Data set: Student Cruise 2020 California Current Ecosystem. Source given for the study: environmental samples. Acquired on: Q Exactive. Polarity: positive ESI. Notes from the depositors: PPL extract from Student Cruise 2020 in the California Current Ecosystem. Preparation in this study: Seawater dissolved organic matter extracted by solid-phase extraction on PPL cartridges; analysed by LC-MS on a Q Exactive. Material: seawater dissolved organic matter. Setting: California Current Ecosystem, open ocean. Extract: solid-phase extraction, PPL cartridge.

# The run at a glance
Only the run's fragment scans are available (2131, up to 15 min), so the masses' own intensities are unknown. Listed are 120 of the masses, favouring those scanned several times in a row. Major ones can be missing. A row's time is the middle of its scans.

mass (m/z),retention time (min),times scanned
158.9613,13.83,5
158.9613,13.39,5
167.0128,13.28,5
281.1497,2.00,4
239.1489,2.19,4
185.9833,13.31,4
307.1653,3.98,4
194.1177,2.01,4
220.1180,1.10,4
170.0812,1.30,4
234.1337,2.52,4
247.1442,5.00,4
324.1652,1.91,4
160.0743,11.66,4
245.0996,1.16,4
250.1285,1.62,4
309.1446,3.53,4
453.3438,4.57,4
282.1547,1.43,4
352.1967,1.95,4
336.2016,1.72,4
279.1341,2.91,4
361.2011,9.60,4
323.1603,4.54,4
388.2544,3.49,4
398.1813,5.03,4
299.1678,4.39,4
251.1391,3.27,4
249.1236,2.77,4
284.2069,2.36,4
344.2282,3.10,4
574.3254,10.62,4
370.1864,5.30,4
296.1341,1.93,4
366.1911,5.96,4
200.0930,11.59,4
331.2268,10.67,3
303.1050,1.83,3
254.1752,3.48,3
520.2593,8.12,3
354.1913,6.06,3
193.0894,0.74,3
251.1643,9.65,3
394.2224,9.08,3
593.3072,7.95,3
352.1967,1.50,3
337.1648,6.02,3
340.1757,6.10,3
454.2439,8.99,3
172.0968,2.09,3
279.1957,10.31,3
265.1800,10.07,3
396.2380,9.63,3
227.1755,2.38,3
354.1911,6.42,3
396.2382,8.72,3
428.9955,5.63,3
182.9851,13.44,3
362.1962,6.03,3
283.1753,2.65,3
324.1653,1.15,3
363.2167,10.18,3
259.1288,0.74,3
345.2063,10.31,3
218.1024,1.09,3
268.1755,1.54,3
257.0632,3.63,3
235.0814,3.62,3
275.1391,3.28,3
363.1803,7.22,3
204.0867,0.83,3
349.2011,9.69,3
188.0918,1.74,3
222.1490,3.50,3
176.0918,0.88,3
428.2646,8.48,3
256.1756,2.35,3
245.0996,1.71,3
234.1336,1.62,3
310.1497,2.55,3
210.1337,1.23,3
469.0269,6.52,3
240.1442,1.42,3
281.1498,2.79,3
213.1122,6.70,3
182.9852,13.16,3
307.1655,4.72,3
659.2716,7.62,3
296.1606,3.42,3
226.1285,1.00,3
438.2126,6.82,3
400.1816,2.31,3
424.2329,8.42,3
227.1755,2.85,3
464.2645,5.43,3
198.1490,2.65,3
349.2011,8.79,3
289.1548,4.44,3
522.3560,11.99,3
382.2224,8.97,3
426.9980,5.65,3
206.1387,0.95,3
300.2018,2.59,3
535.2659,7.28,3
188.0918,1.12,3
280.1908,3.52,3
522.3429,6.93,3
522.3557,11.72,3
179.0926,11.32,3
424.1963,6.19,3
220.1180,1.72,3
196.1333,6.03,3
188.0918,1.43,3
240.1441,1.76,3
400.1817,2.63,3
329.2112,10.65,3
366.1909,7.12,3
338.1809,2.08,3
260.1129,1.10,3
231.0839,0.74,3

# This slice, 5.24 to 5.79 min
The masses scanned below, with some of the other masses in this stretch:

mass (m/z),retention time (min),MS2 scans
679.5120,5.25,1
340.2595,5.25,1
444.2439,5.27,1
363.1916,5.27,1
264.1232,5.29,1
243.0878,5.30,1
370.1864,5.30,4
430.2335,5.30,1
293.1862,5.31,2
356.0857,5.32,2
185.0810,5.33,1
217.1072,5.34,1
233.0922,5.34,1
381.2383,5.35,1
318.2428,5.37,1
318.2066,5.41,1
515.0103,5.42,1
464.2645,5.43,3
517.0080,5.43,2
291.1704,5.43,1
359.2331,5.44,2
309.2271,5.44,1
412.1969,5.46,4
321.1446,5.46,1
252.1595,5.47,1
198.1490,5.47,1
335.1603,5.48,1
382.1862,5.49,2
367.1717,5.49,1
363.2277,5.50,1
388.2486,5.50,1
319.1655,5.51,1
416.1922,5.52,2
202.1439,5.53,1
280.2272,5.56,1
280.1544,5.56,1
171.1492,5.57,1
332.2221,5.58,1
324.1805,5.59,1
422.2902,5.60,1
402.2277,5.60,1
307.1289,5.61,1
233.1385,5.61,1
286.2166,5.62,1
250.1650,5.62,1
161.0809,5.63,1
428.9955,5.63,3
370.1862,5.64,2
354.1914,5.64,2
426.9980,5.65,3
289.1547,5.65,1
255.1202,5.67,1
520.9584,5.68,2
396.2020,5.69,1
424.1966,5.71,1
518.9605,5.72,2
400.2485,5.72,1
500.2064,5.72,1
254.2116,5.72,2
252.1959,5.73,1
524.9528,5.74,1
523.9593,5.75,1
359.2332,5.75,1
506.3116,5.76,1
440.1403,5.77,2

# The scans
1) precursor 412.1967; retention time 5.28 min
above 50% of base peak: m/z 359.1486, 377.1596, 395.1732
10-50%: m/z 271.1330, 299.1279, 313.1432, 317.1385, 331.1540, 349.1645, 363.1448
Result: Ion C20H30NO8+, likely [M+NH4]+ of C20H26O8; structure open.

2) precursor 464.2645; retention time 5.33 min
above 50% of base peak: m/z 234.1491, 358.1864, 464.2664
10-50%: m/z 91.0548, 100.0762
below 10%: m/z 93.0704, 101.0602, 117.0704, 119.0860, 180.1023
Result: Composition C25H38NO7+; not identified further. (p = 0.93).
Peak assignments:
  m/z 464.2664 precursor
  m/z 358.1864 C17H28NO7+ (C8H10 lost)
  m/z 234.1491 C14H20NO2+
  m/z 180.1023 C10H14NO2+
  m/z 119.0860 C9H11+
  m/z 117.0704 C9H9+
  m/z 101.0602 C5H9O2+
  m/z 100.0762 C5H10NO+
  m/z 93.0704 C7H9+
  m/z 91.0548 C7H7+

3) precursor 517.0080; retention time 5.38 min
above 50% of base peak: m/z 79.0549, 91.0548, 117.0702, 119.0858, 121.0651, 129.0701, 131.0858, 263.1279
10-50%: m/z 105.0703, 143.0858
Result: Fragments with one fitting formula: 143.0858 C11H11+, 131.0858 C10H11+, 129.0701 C10H9+, 121.0651 C8H9O+, 119.0858 C9H11+, 117.0702 C9H9+, 105.0703 C8H9+, 91.0548 C7H7+, 79.0549 C6H7+. Often a marker: 91.0548 (benzyl or tropylium); isomers are possible.

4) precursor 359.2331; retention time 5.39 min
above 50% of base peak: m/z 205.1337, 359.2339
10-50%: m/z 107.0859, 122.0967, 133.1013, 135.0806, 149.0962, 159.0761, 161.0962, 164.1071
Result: Composition C21H31N2O3+; not identified further. (p = 0.93).
Peak assignments:
  m/z 359.2339 precursor
  m/z 205.1337 C12H17N2O+ (C9H14O2 lost)
  m/z 164.1071 C10H14NO+ (C11H17NO2 lost)
  m/z 161.0962 C11H13O+ (C10H18N2O2 lost)
  m/z 159.0761 C6H11N2O3+
  m/z 149.0962 C10H13O+
  m/z 135.0806 C9H11O+
  m/z 122.0967 C8H12N+
  m/z 107.0859 C8H11+

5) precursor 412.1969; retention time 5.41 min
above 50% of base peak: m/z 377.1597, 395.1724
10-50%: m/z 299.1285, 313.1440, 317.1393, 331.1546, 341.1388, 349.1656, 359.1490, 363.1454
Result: Ion C20H30NO8+, likely [M+NH4]+ of C20H26O8; structure open. (p = 0.95).
Peak assignments:
  m/z 395.1724 C20H27O8+ (NH3 lost)
  m/z 377.1597 C20H25O7+ (H2O + NH3 lost)
  m/z 363.1454 C19H23O7+
  m/z 349.1656 C19H25O6+ (CH5NO2 lost)
  m/z 341.1388 C20H21O5+
  m/z 331.1546 C19H23O5+
  m/z 317.1393 C18H21O5+
  m/z 313.1440 C19H21O4+
  m/z 299.1285 C18H19O4+

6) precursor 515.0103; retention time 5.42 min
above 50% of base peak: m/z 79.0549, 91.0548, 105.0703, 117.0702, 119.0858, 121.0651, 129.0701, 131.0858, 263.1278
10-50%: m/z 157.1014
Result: Fragments with one fitting formula: 157.1014 C12H13+, 131.0858 C10H11+, 129.0701 C10H9+, 121.0651 C8H9O+, 119.0858 C9H11+, 117.0702 C9H9+, 105.0703 C8H9+, 91.0548 C7H7+, 79.0549 C6H7+. Often a marker: 91.0548 (benzyl or tropylium); isomers are possible.

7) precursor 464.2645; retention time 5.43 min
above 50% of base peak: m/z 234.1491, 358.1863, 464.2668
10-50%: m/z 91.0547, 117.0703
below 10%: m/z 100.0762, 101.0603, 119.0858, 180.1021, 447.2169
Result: Composition C25H38NO7+; not identified further. (p = 0.93).
Peak assignments:
  m/z 464.2668 precursor
  m/z 358.1863 C17H28NO7+ (C8H10 lost)
  m/z 234.1491 C14H20NO2+
  m/z 180.1021 C10H14NO2+
  m/z 119.0858 C9H11+
  m/z 117.0703 C9H9+
  m/z 101.0603 C5H9O2+
  m/z 100.0762 C5H10NO+
  m/z 91.0547 C7H7+

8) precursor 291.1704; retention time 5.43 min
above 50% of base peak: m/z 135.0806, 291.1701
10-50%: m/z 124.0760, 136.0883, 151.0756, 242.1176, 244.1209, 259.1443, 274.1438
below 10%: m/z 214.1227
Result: Ion formula probably C16H23N2O3+. (p = 0.86).
Peak assignments:
  m/z 291.1701 precursor
  m/z 274.1438 C16H20NO3+ (NH3 lost)
  m/z 259.1443 C15H19N2O2+ (CH4O lost)
  m/z 244.1209 C14H16N2O2+•
  m/z 242.1176 C15H16NO2+
  m/z 214.1227 C14H16NO+ (C2H7NO2 lost)
  m/z 151.0756 C9H11O2+ (C7H12N2O lost)
  m/z 136.0883 C9H12O+•
  m/z 135.0806 C9H11O+ (C7H12N2O2 lost)
  m/z 124.0760 C7H10NO+ (C9H13NO2 lost)

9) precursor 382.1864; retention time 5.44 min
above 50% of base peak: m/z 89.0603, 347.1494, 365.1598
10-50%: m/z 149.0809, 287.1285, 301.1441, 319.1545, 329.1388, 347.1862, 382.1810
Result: Composition C19H28NO7+; not identified further. (p = 1.00).
Peak assignments:
  m/z 365.1598 C19H25O7+ (NH3 lost)
  m/z 347.1494 C19H23O6+ (H2O + NH3 lost)
  m/z 329.1388 C19H21O5+ (2 H2O + NH3 lost)
  m/z 319.1545 C18H23O5+ (CH5NO2 lost)
  m/z 301.1441 C18H21O4+
  m/z 287.1285 C17H19O4+
  m/z 149.0809 C6H13O4+
  m/z 89.0603 C4H9O2+

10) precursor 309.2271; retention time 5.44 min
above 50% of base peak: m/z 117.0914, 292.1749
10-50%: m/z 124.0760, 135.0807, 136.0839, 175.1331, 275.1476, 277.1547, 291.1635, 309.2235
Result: Ion C15H33O6+, likely [M+H]+ of C15H32O6; structure open. Some main peaks are unassigned, so the spectrum may be mixed.

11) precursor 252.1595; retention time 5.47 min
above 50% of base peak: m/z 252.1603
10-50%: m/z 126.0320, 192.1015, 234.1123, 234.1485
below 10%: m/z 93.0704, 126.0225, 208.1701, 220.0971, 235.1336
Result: Composition C14H22NO3+; not identified further. (p = 0.98).
Peak assignments:
  m/z 252.1603 precursor
  m/z 235.1336 C14H19O3+ (NH3 lost)
  m/z 208.1701 C13H22NO+ (CO2 lost)
  m/z 126.0320 C6H6O3+•
  m/z 93.0704 C7H9+ (C7H13NO3 lost)

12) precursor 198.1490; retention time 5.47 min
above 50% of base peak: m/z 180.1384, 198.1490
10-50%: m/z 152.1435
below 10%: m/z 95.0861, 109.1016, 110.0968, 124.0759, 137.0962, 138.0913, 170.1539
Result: Composition C11H20NO2+; not identified further. (p = 1.00).
Peak assignments:
  m/z 198.1490 precursor
  m/z 180.1384 C11H18NO+ (H2O lost)
  m/z 152.1435 C10H18N+ (CH2O2 lost)
  m/z 138.0913 C8H12NO+ (C3H8O lost)
  m/z 110.0968 C7H12N+ (C4H8O2 lost)
  m/z 109.1016 C8H13+ (C3H7NO2 lost)

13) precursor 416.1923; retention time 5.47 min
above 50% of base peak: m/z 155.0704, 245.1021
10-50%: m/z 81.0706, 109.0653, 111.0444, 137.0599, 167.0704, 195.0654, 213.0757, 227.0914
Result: Ion C19H30NO9+, likely [M+NH4]+ of C19H26O9; structure open. (p = 0.99).
Peak assignments:
  m/z 245.1021 C11H17O6+ (C8H13NO3 lost)
  m/z 227.0914 C11H15O5+ (C8H15NO4 lost)
  m/z 213.0757 C10H13O5+
  m/z 195.0654 C10H11O4+
  m/z 167.0704 C9H11O3+
  m/z 155.0704 C8H11O3+
  m/z 137.0599 C8H9O2+
  m/z 111.0444 C6H7O2+
  m/z 109.0653 C7H9O+
  m/z 81.0706 C6H9+

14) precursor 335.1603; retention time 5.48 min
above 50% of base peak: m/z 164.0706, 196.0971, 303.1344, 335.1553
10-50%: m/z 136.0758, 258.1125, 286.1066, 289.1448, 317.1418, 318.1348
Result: Precursor loses NH3 to 318.1348, CH4O to 303.1344. Fragments with one fitting formula: 136.0758 C8H10NO+. Often a marker: 136.0758 (tyrosine immonium); isomers are possible.

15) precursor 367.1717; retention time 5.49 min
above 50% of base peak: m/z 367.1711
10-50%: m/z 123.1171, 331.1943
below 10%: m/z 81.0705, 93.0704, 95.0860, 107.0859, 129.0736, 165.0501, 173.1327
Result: Fragments with one fitting formula: 173.1327 C13H17+, 123.1171 C9H15+, 107.0859 C8H11+, 95.0860 C7H11+, 93.0704 C7H9+, 81.0705 C6H9+.

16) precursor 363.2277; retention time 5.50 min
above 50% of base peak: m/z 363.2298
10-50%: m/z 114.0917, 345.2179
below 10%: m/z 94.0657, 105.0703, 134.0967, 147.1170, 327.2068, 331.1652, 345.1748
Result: Ion formula probably C20H31N2O4+. (p = 0.81).
Peak assignments:
  m/z 363.2298 precursor
  m/z 345.2179 C20H29N2O3+ (H2O lost)
  m/z 147.1170 C11H15+
  m/z 134.0967 C9H12N+
  m/z 114.0917 C6H12NO+
  m/z 105.0703 C8H9+
  m/z 94.0657 C6H8N+

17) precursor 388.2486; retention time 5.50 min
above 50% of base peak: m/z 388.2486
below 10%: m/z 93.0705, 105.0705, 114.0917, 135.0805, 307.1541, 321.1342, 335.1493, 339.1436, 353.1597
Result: Fragments with one fitting formula: 135.0805 C9H11O+, 114.0917 C6H12NO+, 105.0705 C8H9+, 93.0705 C7H9+.

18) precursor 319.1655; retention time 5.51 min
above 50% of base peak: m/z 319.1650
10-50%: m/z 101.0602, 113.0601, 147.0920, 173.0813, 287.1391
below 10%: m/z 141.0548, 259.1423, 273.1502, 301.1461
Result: Ion formula probably C17H23N2O4+. (p = 0.54).
Peak assignments:
  m/z 319.1650 precursor
  m/z 287.1391 C16H19N2O3+ (CH4O lost)
  m/z 173.0813 C8H13O4+ (C9H10N2 lost)
  m/z 147.0920 C9H11N2+ (C8H12O4 lost)
  m/z 141.0548 C7H9O3+ (C10H14N2O lost)
  m/z 113.0601 C6H9O2+
  m/z 101.0602 C5H9O2+

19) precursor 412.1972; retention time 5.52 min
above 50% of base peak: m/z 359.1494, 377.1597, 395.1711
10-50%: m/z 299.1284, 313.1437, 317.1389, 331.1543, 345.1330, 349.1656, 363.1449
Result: Ion C20H30NO8+, likely [M+NH4]+ of C20H26O8; structure open. (p = 0.95).
Peak assignments:
  m/z 395.1711 C20H27O8+ (NH3 lost)
  m/z 377.1597 C20H25O7+ (H2O + NH3 lost)
  m/z 363.1449 C19H23O7+
  m/z 359.1494 C20H23O6+ (2 H2O + NH3 lost)
  m/z 349.1656 C19H25O6+ (CH5NO2 lost)
  m/z 331.1543 C19H23O5+
  m/z 317.1389 C18H21O5+
  m/z 313.1437 C19H21O4+
  m/z 299.1284 C18H19O4+

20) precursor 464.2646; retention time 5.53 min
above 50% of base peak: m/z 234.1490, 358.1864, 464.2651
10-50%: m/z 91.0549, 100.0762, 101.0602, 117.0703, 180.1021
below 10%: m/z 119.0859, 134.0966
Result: Composition C25H38NO7+; not identified further. (p = 0.93).
Peak assignments:
  m/z 464.2651 precursor
  m/z 358.1864 C17H28NO7+ (C8H10 lost)
  m/z 234.1490 C14H20NO2+
  m/z 180.1021 C10H14NO2+
  m/z 134.0966 C9H12N+
  m/z 119.0859 C9H11+
  m/z 117.0703 C9H9+
  m/z 101.0602 C5H9O2+
  m/z 100.0762 C5H10NO+
  m/z 91.0549 C7H7+

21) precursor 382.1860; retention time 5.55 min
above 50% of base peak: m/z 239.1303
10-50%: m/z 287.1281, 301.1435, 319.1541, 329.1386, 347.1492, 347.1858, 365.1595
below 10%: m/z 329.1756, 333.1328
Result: Ion C19H28NO7+, likely [M+NH4]+ of C19H24O7; structure open.

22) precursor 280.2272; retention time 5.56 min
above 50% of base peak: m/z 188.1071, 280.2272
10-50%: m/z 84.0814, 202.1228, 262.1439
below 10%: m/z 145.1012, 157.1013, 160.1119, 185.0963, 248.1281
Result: Fragments with one fitting formula: 84.0814 C5H10N+. Often a marker: 84.0814 (lysine or pipecolate immonium); isomers are possible.

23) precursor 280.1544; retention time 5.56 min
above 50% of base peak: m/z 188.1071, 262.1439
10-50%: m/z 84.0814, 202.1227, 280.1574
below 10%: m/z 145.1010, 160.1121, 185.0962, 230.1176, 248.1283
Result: Composition C15H22NO4+; not identified further. (p = 1.00).
Peak assignments:
  m/z 280.1574 precursor
  m/z 262.1439 C15H20NO3+ (H2O lost)
  m/z 248.1283 C14H18NO3+ (CH4O lost)
  m/z 230.1176 C14H16NO2+
  m/z 202.1227 C13H16NO+ (C2H6O3 lost)
  m/z 188.1071 C12H14NO+ (C3H8O3 lost)
  m/z 185.0962 C13H13O+
  m/z 160.1121 C11H14N+ (C4H8O4 lost)
  m/z 84.0814 C5H10N+ (C10H12O4 lost)

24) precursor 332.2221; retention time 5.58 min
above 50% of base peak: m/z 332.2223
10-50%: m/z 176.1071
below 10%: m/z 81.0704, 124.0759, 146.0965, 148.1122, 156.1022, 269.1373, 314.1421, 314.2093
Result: Composition C20H30NO3+; not identified further. (p = 0.99).
Peak assignments:
  m/z 332.2223 precursor
  m/z 176.1071 C11H14NO+ (C9H16O2 lost)
  m/z 156.1022 C8H14NO2+ (C12H16O lost)
  m/z 148.1122 C10H14N+ (C10H16O3 lost)
  m/z 146.0965 C10H12N+ (C10H18O3 lost)
  m/z 124.0759 C7H10NO+
  m/z 81.0704 C6H9+

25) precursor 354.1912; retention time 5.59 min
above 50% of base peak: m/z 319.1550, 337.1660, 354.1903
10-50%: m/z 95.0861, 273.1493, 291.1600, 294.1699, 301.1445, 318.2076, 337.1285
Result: Composition C18H28NO6+; not identified further. (p = 0.91).
Peak assignments:
  m/z 354.1903 precursor
  m/z 337.1660 C18H25O6+ (NH3 lost)
  m/z 319.1550 C18H23O5+ (H2O + NH3 lost)
  m/z 301.1445 C18H21O4+ (2 H2O + NH3 lost)
  m/z 291.1600 C17H23O4+ (CH5NO2 lost)
  m/z 273.1493 C17H21O3+
  m/z 95.0861 C7H11+

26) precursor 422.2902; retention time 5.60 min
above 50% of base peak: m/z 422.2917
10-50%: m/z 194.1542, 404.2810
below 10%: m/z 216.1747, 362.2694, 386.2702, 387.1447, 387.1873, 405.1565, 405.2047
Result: Ion C24H40NO5+, likely [M+H]+ of C24H39NO5; structure open. (p = 0.80).
Peak assignments:
  m/z 422.2917 precursor
  m/z 404.2810 C24H38NO4+ (H2O lost)
  m/z 386.2702 C24H36NO3+ (2 H2O lost)
  m/z 362.2694 C22H36NO3+ (C2H4O2 lost)
  m/z 216.1747 C15H22N+
  m/z 194.1542 C12H20NO+

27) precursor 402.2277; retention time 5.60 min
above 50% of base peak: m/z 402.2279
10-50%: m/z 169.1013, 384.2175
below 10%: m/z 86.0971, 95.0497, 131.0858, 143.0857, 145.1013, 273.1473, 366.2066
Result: Composition C23H32NO5+; not identified further. (p = 1.00).
Peak assignments:
  m/z 402.2279 precursor
  m/z 384.2175 C23H30NO4+ (H2O lost)
  m/z 366.2066 C23H28NO3+ (2 H2O lost)
  m/z 169.1013 C13H13+
  m/z 143.0857 C11H11+
  m/z 131.0858 C10H11+
  m/z 95.0497 C6H7O+
  m/z 86.0971 C5H12N+

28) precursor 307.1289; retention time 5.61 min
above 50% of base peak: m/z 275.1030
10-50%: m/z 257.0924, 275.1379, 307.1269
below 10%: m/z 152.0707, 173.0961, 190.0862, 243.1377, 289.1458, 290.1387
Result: Candidate ion formulas, none certain: C15H19N2O5+, score 0.50. Precursor loses CH4O to 275.1030.

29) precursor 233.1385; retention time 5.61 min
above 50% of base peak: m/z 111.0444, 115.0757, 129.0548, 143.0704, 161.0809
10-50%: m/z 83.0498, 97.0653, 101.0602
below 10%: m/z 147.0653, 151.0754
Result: Ion C11H21O5+, likely [M+H]+ of C11H20O5; structure open. (p = 1.00).
Structure candidates for C11H20O5 [M+H]+, most likely first:
  6-O-(4-hydroxybutyl) 1-O-methyl hexanedioate, COC(=O)CCCCC(=O)OCCCCO: 26%
  7-(4-hydroxybutoxy)-7-oxoheptanoic acid, O=C(O)CCCCCC(=O)OCCCCO: 16%
  neopentyl glycol adipate, CC(C)(CO)COC(=O)CCCCC(=O)O: 3%
  something else: 55%
Peak assignments:
  m/z 161.0809 C7H13O4+ (C4H8O lost)
  m/z 151.0754 C9H11O2+
  m/z 147.0653 C6H11O4+ (C5H10O lost)
  m/z 143.0704 C7H11O3+ (C4H10O2 lost)
  m/z 129.0548 C6H9O3+ (C5H12O2 lost)
  m/z 115.0757 C6H11O2+ (C5H10O3 lost)
  m/z 111.0444 C6H7O2+
  m/z 101.0602 C5H9O2+ (C6H12O3 lost)
  m/z 97.0653 C6H9O+ (C5H12O4 lost)
  m/z 83.0498 C5H7O+ (C6H14O4 lost)

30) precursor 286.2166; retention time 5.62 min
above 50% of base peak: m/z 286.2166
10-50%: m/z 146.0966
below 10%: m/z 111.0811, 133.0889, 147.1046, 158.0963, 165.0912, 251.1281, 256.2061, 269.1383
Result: Ion formula probably C19H28NO+. (p = 0.82).
Peak assignments:
  m/z 286.2166 precursor
  m/z 256.2061 C18H26N+ (CH2O lost)
  m/z 158.0963 C11H12N+ (C8H16O lost)
  m/z 147.1046 C10H13N+•
  m/z 146.0966 C10H12N+ (C9H16O lost)
  m/z 111.0811 C7H11O+ (C12H17N lost)

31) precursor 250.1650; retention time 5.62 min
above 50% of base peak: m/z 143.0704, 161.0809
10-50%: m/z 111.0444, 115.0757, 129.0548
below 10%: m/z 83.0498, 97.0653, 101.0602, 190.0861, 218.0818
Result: Elutes with scan 29, and together they fit one molecule, C11H20O5, as [M+H]+ there and [M+NH4]+ here. The ion is then C11H24NO5+.
Structure candidates for C11H20O5 [M+NH4]+, most likely first:
  7-(4-hydroxybutoxy)-7-oxoheptanoic acid, O=C(O)CCCCCC(=O)OCCCCO: 11%
  6-O-(4-hydroxybutyl) 1-O-methyl hexanedioate, COC(=O)CCCCC(=O)OCCCCO: 8%
  something else: 81%
Peak assignments:
  m/z 161.0809 C7H13O4+ (C4H11NO lost)
  m/z 129.0548 C6H9O3+
  m/z 115.0757 C6H11O2+ (C5H13NO3 lost)
  m/z 111.0444 C6H7O2+
  m/z 97.0653 C6H9O+
  m/z 83.0498 C5H7O+

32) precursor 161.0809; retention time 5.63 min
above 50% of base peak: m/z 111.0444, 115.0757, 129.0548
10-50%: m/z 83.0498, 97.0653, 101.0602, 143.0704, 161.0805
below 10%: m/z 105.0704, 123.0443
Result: Composition C7H13O4+; not identified further. May be an in-source fragment. (p = 1.00).
Peak assignments:
  m/z 161.0805 precursor
  m/z 143.0704 C7H11O3+ (H2O lost)
  m/z 129.0548 C6H9O3+ (CH4O lost)
  m/z 115.0757 C6H11O2+ (CH2O2 lost)
  m/z 111.0444 C6H7O2+
  m/z 101.0602 C5H9O2+ (C2H4O2 lost)
  m/z 97.0653 C6H9O+ (CH2O2 + H2O lost)
  m/z 83.0498 C5H7O+ (C2H6O3 lost)

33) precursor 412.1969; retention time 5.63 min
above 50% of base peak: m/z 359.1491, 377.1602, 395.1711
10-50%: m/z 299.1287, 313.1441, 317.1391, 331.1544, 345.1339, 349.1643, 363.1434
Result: Ion C20H30NO8+, likely [M+NH4]+ of C20H26O8; structure open. (p = 0.95).
Peak assignments:
  m/z 395.1711 C20H27O8+ (NH3 lost)
  m/z 377.1602 C20H25O7+ (H2O + NH3 lost)
  m/z 359.1491 C20H23O6+ (2 H2O + NH3 lost)
  m/z 345.1339 C19H21O6+
  m/z 331.1544 C19H23O5+
  m/z 317.1391 C18H21O5+
  m/z 313.1441 C19H21O4+
  m/z 299.1287 C18H19O4+

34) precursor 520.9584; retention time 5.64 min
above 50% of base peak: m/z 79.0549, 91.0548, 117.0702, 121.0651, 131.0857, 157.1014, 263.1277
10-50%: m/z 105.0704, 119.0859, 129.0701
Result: Fragments with one fitting formula: 157.1014 C12H13+, 131.0857 C10H11+, 129.0701 C10H9+, 121.0651 C8H9O+, 119.0859 C9H11+, 117.0702 C9H9+, 105.0704 C8H9+, 91.0548 C7H7+, 79.0549 C6H7+. Often a marker: 91.0548 (benzyl or tropylium); isomers are possible.

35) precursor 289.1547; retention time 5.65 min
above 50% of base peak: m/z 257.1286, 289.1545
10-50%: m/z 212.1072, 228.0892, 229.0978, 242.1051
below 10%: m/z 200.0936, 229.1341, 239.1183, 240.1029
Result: Ion C16H21N2O3+, likely [M+H]+ of C16H20N2O3; structure open. (p = 0.92).
Peak assignments:
  m/z 289.1545 precursor
  m/z 257.1286 C15H17N2O2+ (CH4O lost)
  m/z 242.1051 C14H14N2O2+•
  m/z 229.1341 C14H17N2O+ (C2H4O2 lost)
  m/z 229.0978 C13H13N2O2+ (C3H8O lost)
  m/z 228.0892 C13H12N2O2+•
  m/z 212.1072 C14H14NO+ (C2H7NO2 lost)

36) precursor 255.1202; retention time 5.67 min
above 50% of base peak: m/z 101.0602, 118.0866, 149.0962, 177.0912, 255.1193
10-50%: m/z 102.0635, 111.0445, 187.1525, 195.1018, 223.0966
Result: Elutes with scan 29, and the two masses fit one molecule, C11H20O5, as [M+H]+ there and [M+Na]+ here. Going by this scan only: Fragments with one fitting formula: 118.0866 C5H12NO2+, 101.0602 C5H9O2+.

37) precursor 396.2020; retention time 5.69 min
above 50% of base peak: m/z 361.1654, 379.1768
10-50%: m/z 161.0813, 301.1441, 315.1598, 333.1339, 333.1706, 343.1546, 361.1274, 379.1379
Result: Ion C20H30NO7+, likely [M+NH4]+ of C20H26O7; structure open. (p = 0.97).
Peak assignments:
  m/z 379.1768 C20H27O7+ (NH3 lost)
  m/z 361.1654 C20H25O6+ (H2O + NH3 lost)
  m/z 343.1546 C20H23O5+ (2 H2O + NH3 lost)
  m/z 333.1706 C19H25O5+ (CH5NO2 lost)
  m/z 333.1339 C18H21O6+
  m/z 315.1598 C19H23O4+
  m/z 301.1441 C18H21O4+
  m/z 161.0813 C7H13O4+

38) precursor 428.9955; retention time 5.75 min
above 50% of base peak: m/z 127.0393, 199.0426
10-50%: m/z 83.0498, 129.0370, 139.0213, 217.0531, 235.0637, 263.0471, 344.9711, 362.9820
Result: Fragments with one fitting formula: 127.0393 C6H7O3+, 83.0498 C5H7O+.

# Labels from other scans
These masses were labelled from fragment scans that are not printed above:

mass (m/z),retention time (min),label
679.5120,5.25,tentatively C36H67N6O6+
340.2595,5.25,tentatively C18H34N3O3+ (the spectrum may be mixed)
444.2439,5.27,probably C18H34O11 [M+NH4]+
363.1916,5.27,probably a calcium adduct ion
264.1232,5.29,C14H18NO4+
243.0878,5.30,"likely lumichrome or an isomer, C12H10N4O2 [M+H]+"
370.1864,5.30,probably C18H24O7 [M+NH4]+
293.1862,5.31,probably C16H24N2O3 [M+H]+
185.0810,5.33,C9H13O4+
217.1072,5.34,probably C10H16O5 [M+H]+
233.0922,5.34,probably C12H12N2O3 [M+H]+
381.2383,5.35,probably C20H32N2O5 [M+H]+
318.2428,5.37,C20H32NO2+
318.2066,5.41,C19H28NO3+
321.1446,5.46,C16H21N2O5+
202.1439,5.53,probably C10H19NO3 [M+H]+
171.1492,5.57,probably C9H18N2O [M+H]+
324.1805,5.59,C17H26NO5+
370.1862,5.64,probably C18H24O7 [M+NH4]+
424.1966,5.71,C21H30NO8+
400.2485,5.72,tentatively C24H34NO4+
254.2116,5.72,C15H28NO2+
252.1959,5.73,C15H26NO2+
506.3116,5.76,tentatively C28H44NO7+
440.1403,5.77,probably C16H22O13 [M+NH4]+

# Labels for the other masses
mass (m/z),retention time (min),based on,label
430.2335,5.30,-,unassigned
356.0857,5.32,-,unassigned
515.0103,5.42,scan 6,unassigned
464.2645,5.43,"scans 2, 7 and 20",C25H38NO7+
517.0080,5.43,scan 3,unassigned
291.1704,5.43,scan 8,tentatively C16H23N2O3+
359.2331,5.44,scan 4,C21H31N2O3+
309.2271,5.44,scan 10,probably C15H32O6 [M+H]+ (the spectrum may be mixed)
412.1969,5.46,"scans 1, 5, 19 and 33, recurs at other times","probably C20H26O8 [M+NH4]+ (perhaps background, or a peak's tail)"
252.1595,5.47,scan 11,C14H22NO3+
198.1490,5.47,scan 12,C11H20NO2+
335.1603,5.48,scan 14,unassigned
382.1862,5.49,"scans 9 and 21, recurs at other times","probably C19H24O7 [M+NH4]+ (perhaps background, or a peak's tail)"
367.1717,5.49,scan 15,unassigned
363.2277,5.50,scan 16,tentatively C20H31N2O4+
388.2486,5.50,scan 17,unassigned
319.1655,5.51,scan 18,tentatively C17H23N2O4+
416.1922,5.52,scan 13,probably C19H26O9 [M+NH4]+
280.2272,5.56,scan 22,unassigned
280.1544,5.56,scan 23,C15H22NO4+
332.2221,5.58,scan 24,C20H30NO3+
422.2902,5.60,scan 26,probably C24H39NO5 [M+H]+
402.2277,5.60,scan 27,C23H32NO5+
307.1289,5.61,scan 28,unassigned
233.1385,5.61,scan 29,probably C11H20O5 [M+H]+
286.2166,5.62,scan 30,tentatively C19H28NO+
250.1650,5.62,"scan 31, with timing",probably [M+NH4]+ of the molecule that gives 233.1385 (C11H20O5)
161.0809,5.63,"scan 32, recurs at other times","C7H13O4+ (perhaps background, or a peak's tail)"
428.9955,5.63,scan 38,unassigned
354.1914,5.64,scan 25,C18H28NO6+
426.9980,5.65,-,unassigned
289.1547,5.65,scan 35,probably C16H20N2O3 [M+H]+
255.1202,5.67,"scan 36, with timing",probably [M+Na]+ of the molecule that gives 233.1385 (C11H20O5)
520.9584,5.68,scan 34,unassigned
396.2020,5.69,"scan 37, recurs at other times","probably C20H26O7 [M+NH4]+ (perhaps background, or a peak's tail)"
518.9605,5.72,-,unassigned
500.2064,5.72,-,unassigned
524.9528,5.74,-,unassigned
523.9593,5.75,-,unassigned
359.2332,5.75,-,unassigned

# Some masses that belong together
- At 5.61 min, 3 masses probably come from one molecule, C11H20O5: 233.1385 [M+H]+, 255.1202 [M+Na]+ and 250.1650 [M+NH4]+.